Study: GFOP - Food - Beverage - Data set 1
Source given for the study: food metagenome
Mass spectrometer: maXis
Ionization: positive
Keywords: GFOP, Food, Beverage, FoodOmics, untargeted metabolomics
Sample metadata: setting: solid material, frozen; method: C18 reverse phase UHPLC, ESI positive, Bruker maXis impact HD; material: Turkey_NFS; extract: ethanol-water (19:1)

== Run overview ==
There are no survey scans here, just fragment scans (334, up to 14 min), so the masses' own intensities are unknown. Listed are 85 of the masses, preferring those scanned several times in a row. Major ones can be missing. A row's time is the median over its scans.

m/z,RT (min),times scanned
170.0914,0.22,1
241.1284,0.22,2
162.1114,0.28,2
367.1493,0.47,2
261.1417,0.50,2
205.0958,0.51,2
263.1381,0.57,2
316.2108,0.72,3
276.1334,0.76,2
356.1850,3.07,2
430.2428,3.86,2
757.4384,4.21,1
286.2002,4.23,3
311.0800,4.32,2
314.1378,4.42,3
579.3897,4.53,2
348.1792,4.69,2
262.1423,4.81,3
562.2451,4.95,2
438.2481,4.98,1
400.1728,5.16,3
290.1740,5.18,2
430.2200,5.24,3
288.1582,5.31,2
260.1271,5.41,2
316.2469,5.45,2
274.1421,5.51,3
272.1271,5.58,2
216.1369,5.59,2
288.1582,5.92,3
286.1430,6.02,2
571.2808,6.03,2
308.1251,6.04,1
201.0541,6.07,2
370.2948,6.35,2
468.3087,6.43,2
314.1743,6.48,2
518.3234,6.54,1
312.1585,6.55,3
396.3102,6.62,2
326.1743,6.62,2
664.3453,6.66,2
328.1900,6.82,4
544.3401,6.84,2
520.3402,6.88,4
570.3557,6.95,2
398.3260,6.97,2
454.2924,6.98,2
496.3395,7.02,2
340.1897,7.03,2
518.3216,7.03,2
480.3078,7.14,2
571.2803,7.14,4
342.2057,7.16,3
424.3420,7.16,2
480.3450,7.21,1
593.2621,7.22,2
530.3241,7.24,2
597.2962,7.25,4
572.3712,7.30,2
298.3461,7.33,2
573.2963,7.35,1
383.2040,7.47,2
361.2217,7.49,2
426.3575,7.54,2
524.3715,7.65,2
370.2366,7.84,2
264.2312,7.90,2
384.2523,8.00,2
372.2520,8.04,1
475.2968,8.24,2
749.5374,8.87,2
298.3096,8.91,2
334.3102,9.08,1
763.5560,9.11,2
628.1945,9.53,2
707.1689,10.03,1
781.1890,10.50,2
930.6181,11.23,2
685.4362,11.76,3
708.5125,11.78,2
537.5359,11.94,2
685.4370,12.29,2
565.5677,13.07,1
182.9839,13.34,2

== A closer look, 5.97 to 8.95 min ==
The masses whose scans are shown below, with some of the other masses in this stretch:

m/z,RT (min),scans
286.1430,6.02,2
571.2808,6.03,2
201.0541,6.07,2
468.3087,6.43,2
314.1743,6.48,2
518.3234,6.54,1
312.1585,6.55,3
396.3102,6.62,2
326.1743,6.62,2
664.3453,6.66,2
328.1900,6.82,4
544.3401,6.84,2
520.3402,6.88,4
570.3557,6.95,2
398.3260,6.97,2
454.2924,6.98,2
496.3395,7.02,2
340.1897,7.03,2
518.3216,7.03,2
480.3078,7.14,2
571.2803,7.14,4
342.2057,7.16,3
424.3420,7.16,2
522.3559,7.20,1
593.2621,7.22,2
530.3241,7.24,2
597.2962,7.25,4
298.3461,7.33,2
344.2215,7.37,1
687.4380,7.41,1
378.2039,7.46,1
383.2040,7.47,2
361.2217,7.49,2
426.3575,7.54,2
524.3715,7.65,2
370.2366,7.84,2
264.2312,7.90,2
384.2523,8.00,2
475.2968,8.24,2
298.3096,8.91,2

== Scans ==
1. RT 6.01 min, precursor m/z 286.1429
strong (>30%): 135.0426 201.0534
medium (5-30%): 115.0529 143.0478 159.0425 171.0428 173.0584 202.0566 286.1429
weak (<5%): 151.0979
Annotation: C17H19NO3, seen as [M+H]+. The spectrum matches Piperine, C1CCCN(C(=O)C=CC=Cc2ccc3c(c2)OCO3)C1 (MSI level 2). No standard was run, so an isomer is possible. Class: Alkaloids and derivatives.
Peak formulas, by exact mass: 115.0529 = C9H7+ | 135.0426 = C8H7O2+ | 143.0478 = C10H7O+ | 159.0425 = C10H7O2+ | 171.0428 = C11H7O2+ | 173.0584 = C11H9O2+ (*C=CC=Cc1ccc2c(c1)OCO2) | 201.0534 = C12H9O3+ (*C(=O)C=CC=Cc1ccc2c(c1)OCO2) | 286.1429 = precursor

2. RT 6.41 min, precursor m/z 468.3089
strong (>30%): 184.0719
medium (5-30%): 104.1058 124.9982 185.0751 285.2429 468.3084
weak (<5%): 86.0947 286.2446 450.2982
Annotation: Level 3: LPC 14:0 | C22H46NO7P | [M+H]+. The spectrum gives chain length, not branching or attachment site.
Peak formulas, by exact mass: 86.0947 = C5H12N+ | 104.1058 = C5H14NO+ | 124.9982 = C2H6O4P+ | 184.0719 = C5H15NO4P+ | 468.3084 = precursor

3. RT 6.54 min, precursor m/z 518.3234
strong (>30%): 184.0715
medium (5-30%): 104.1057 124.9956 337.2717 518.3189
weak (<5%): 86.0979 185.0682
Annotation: LPC 18:3, C26H48NO7P, [M+H]+; lysophosphatidylcholine by its class-specific fragments.
Peak formulas, by exact mass: 104.1057 = C5H14NO+ | 184.0715 = C5H15NO4P+ | 337.2717 = C21H37O3+ | 518.3189 = precursor

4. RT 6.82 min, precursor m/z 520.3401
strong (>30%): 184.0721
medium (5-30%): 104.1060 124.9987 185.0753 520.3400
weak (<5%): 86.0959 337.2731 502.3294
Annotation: [M+H]+ of LPC 18:2, C26H50NO7P (rule-based lipid annotation). The chain is known only by its carbons and double bonds.
Peak formulas, by exact mass: 86.0959 = C5H12N+ | 104.1060 = C5H14NO+ | 124.9987 = C2H6O4P+ | 184.0721 = C5H15NO4P+ | 502.3294 = C26H49NO6P+ (H2O lost) | 520.3400 = precursor

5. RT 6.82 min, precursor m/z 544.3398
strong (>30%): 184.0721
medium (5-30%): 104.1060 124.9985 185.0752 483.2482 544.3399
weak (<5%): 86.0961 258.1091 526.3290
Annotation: Lipid: LPC 20:4 (C28H50NO7P, [M+H]+).
Peak formulas, by exact mass: 104.1060 = C5H14NO+ | 124.9985 = C2H6O4P+ | 184.0721 = C5H15NO4P+ | 526.3290 = C28H49NO6P+ (H2O lost) | 544.3399 = precursor

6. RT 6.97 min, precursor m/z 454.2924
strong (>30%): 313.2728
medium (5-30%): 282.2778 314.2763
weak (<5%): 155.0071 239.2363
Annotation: Fragments are those of a lysophosphatidylethanolamine. Mass fits LPE 16:0, C21H44NO7P, as [M+H]+. Branching and the place of the chain on the backbone are not determined.
Peak formulas, by exact mass: 282.2778 = C18H36NO+ | 313.2728 = C19H37O3+

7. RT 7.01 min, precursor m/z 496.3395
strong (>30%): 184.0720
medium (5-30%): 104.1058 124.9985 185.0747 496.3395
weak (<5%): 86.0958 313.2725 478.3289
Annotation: Lipid: LPC 16:0 (C24H50NO7P, [M+H]+).
Peak formulas, by exact mass: 104.1058 = C5H14NO+ | 124.9985 = C2H6O4P+ | 184.0720 = C5H15NO4P+ | 313.2725 = C19H37O3+ | 478.3289 = C24H49NO6P+ (H2O lost) | 496.3395 = precursor

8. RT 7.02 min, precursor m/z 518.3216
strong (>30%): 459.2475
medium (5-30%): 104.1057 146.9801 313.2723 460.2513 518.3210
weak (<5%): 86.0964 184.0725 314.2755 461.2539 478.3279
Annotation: Elutes with scan 7, and together they fit one molecule, C24H50NO7P, as [M+H]+ there and [M+Na]+ here. Level 3: C24H50NO7P | [M+Na]+ | LPC 16:0 or isomer.
Peak formulas, by exact mass: 86.0964 = C5H12N+ | 104.1057 = C5H14NO+ | 146.9801 = C2H5NaO4P+ | 313.2723 = C19H37O3+ | 459.2475 = C21H41NaO7P+ (C3H9N lost) | 518.3210 = precursor

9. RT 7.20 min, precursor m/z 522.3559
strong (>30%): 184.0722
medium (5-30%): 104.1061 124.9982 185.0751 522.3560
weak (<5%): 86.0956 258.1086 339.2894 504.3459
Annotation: Level 3: LPC 18:1 | C26H52NO7P | [M+H]+. The chain is known only by its carbons and double bonds.
Peak formulas, by exact mass: 86.0956 = C5H12N+ | 104.1061 = C5H14NO+ | 124.9982 = C2H6O4P+ | 184.0722 = C5H15NO4P+ | 522.3560 = precursor

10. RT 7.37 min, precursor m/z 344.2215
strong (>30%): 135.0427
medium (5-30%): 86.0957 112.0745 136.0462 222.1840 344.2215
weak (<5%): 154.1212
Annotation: Level 2: Piperolein B | C21H29NO3 | [M+H]+ | C(=Cc1ccc2c(c1)OCO2)CCCCCCC(=O)N1CCCCC1. (Organoheterocyclic compounds / Benzodioxoles).
Peak formulas, by exact mass: 86.0957 = C5H12N+ (*N1CCCCC1) | 112.0745 = C6H10NO+ (*C(=O)N1CCCCC1) | 135.0427 = C8H7O2+ | 154.1212 = C9H16NO+ (*CCCC(=O)N1CCCCC1) | 222.1840 = C14H24NO+ (*C=CCCCCCCC(=O)N1CCCCC1) | 344.2215 = precursor

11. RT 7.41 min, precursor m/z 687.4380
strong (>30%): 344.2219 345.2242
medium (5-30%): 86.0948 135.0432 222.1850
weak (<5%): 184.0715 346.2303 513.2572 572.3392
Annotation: Comes out with scan 10, and the two masses fit one molecule, C21H29NO3, as [M+H]+ there and [2M+H]+ here. The ion is then C42H59N2O6+.
Peak formulas, by exact mass: 86.0948 = C5H12N+ | 135.0432 = C8H7O2+ | 222.1850 = C14H24NO+

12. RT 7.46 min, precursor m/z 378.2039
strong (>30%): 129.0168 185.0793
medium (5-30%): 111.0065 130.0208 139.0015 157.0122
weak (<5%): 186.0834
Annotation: Tentatively Pipercide, CC(C)CNC(=O)C=CC=CCCCCC=Cc1ccc2c(c1)OCO2 (C22H29NO3, [M+Na]+). (p = 0.53). Likely class: Benzodioxoles. This ion alone may not settle the call.
Peak formulas, by exact mass: 111.0065 = C5H3O3+

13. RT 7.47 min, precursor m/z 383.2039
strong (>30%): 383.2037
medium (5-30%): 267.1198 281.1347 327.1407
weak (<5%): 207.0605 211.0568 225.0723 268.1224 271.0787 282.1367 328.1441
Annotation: [M+Na]+ of C18H32O7, probably Tributyl citrate, CCCCOC(=O)CC(O)(CC(=O)OCCCC)C(=O)OCCCC. (p = 0.87). Likely class: Carboxylic acids and derivatives.
Peak formulas, by exact mass: 207.0605 = C9H12NaO4+ | 211.0568 = C8H12NaO5+ | 225.0723 = C9H14NaO5+ | 267.1198 = C12H20NaO5+ | 271.0787 = C10H16NaO7+ | 327.1407 = C14H24NaO7+ (C4H8 lost) | 383.2037 = precursor
Candidates for C18H32O7 [M+Na]+, with the chance of each: 0.87 Tributyl citrate, CCCCOC(=O)CC(O)(CC(=O)OCCCC)C(=O)OCCCC | 0.06 tris(2-methylpropyl) 2-hydroxypropane-1,2,3-tricarboxylate, CC(C)COC(=O)CC(O)(CC(=O)OCC(C)C)C(=O)OCC(C)C | 0.07 something else

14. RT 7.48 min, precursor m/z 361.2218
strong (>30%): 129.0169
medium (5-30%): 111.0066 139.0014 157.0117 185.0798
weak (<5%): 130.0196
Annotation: Appears at about the same time as scan 13, and the two masses fit one molecule, C18H32O7, as [M+Na]+ there and [M+H]+ here. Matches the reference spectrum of Tributyl citrate. Formula C18H32O7, ion [M+H]+, structure CCCCOC(=O)CC(O)(CC(=O)OCCCC)C(=O)OCCCC.
Peak formulas, by exact mass: 111.0066 = C5H3O3+ | 129.0169 = C5H5O4+ | 157.0117 = C6H5O5+ | 185.0798 = C9H13O4+

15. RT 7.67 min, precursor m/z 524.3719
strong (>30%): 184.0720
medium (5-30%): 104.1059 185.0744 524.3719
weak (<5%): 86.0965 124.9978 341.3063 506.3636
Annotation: [M+H]+ of LPC 18:0, C26H54NO7P (rule-based lipid annotation). Branching and the place of the chain on the backbone are not determined.
Peak formulas, by exact mass: 104.1059 = C5H14NO+ | 124.9978 = C2H6O4P+ | 184.0720 = C5H15NO4P+ | 524.3719 = precursor

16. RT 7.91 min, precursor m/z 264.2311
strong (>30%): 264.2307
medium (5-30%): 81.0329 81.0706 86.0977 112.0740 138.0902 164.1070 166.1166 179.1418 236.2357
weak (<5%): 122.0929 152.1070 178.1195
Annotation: A weak lead: FA 12:2 amide of piperidine, C17H29NO, [M+H]+. (p = 0.59).
Peak formulas, by exact mass: 81.0329 = C5H5O+ | 81.0706 = C6H9+ | 112.0740 = C6H10NO+ | 138.0902 = C8H12NO+ | 152.1070 = C9H14NO+ | 164.1070 = C10H14NO+ | 178.1195 = C11H16NO+ (C6H14 lost) | 179.1418 = C12H19O+ (C5H11N lost) | 236.2357 = C16H30N+ (CO lost) | 264.2307 = precursor

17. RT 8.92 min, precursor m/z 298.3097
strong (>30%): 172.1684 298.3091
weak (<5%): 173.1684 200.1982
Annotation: Likely formula C19H39NO ([M+H]+, ion C19H40NO+). (p = 0.79).
Peak formulas, by exact mass: 172.1684 = C10H22NO+ | 200.1982 = C12H26NO+ (C7H14 lost) | 298.3091 = precursor
Candidates for C19H39NO [M+H]+, with the chance of each: 0.22 N-nonyldecanamide, CCCCCCCCCNC(=O)CCCCCCCCC | 0.04 N-(7-methyloctyl)decanamide, CCCCCCCCCC(=O)NCCCCCCC(C)C | 0.03 8-methyl-N-(7-methyloctyl)nonanamide, CC(C)CCCCCCNC(=O)CCCCCCC(C)C | 0.71 something else

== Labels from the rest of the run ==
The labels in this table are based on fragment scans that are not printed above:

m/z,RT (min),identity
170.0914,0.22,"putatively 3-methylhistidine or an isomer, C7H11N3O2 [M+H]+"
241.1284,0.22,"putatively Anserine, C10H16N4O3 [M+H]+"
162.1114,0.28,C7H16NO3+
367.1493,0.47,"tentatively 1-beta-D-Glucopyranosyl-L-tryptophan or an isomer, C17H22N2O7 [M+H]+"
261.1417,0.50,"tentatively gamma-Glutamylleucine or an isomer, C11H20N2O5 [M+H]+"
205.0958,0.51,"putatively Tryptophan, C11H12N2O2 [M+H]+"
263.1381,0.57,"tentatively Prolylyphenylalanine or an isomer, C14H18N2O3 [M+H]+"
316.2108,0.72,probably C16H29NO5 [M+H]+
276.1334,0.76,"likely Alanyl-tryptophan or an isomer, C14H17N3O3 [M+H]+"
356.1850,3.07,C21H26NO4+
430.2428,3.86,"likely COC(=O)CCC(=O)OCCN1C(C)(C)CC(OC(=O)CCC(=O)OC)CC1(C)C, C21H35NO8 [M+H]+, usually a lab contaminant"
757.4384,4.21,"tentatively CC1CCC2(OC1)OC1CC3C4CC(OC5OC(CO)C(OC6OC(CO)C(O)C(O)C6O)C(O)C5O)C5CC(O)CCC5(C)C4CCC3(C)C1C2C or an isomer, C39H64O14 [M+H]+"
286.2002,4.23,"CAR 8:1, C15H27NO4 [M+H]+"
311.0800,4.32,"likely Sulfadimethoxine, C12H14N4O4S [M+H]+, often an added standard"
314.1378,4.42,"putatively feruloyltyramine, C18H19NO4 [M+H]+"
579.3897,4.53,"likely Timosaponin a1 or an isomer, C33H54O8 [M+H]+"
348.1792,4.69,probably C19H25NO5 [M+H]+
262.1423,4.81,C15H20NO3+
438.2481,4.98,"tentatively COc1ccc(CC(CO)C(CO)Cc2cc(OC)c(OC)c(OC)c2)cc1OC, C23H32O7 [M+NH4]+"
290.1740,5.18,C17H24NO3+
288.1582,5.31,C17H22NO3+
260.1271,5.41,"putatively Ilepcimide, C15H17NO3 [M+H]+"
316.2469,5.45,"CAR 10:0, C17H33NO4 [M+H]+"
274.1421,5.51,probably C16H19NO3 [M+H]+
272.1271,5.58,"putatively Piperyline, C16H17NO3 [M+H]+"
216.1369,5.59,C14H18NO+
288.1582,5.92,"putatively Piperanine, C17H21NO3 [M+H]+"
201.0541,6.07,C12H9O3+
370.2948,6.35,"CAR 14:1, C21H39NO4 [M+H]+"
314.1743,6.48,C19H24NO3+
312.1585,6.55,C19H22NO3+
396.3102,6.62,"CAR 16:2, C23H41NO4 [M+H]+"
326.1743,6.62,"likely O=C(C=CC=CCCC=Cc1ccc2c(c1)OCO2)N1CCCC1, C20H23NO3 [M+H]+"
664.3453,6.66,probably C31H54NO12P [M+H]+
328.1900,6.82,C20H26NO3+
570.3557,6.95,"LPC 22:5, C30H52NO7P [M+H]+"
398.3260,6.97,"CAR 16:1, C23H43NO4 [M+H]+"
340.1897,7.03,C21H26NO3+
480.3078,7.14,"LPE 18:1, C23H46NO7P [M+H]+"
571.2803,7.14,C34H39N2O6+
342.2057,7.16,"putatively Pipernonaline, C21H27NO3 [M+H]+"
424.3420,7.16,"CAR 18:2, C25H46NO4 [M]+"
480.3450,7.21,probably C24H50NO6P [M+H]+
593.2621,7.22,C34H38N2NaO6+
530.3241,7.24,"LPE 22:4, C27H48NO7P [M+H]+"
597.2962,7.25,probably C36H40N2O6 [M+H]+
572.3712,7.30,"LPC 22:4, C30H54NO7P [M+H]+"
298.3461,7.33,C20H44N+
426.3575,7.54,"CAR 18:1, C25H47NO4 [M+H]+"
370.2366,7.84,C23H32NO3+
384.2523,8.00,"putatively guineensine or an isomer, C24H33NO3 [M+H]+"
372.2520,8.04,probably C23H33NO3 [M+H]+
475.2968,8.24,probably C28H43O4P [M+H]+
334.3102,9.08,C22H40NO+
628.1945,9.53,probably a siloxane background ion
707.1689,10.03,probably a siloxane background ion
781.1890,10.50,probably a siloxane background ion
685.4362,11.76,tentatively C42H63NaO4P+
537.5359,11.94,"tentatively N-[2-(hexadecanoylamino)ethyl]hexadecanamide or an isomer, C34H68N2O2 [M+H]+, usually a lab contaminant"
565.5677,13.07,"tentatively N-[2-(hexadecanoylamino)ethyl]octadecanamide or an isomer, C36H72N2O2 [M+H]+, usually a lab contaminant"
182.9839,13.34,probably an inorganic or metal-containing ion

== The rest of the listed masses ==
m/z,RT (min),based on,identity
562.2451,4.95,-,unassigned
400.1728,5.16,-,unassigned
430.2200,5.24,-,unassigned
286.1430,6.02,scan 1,"putatively Piperine, C17H19NO3 [M+H]+"
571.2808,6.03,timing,probably [2M+H]+ of the molecule that gives 286.1430 (putatively Piperine)
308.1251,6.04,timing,probably [M+Na]+ of the molecule that gives 286.1430 (putatively Piperine)
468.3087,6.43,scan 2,"LPC 14:0, C22H46NO7P [M+H]+"
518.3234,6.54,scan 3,"LPC 18:3, C26H48NO7P [M+H]+"
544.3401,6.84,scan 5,"LPC 20:4, C28H50NO7P [M+H]+"
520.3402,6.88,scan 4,"LPC 18:2, C26H50NO7P [M+H]+"
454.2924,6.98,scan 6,"LPE 16:0, C21H44NO7P [M+H]+"
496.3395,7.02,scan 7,"LPC 16:0, C24H50NO7P [M+H]+"
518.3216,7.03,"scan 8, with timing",probably [M+Na]+ of the molecule that gives 496.3395 (LPC 16:0)
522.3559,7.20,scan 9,"LPC 18:1, C26H52NO7P [M+H]+"
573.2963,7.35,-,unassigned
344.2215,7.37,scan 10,"putatively Piperolein B, C21H29NO3 [M+H]+"
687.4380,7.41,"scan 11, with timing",probably [2M+H]+ of the molecule that gives 344.2215 (putatively Piperolein B)
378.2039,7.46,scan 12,"tentatively Pipercide, C22H29NO3 [M+Na]+"
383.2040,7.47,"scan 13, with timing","probably [M+Na]+ of the molecule that gives 361.2217 (putatively Tributyl citrate), usually a lab contaminant"
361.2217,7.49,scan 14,"putatively Tributyl citrate, C18H32O7 [M+H]+, usually a lab contaminant"
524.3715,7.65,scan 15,"LPC 18:0, C26H54NO7P [M+H]+"
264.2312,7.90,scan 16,"tentatively FA 12:2 amide of piperidine, C17H29NO [M+H]+"
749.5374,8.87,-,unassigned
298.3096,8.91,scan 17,probably C19H39NO [M+H]+
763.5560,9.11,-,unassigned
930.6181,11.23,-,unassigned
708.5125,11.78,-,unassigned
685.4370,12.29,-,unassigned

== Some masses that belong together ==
- At 6.02 min, 3 masses probably come from one molecule, putatively Piperine (C17H19NO3): 286.1430 [M+H]+, 308.1251 [M+Na]+ and 571.2808 [2M+H]+.
- At 7.02 min, 2 masses probably come from one molecule, LPC 16:0 (C24H50NO7P): 496.3395 [M+H]+ and 518.3216 [M+Na]+.
- At 7.37 min, 2 masses probably come from one molecule, putatively Piperolein B (C21H29NO3): 344.2215 [M+H]+ and 687.4380 [2M+H]+.
- At 7.49 min, 2 masses probably come from one molecule, putatively Tributyl citrate (C18H32O7), usually a lab contaminant: 361.2217 [M+H]+ and 383.2040 [M+Na]+.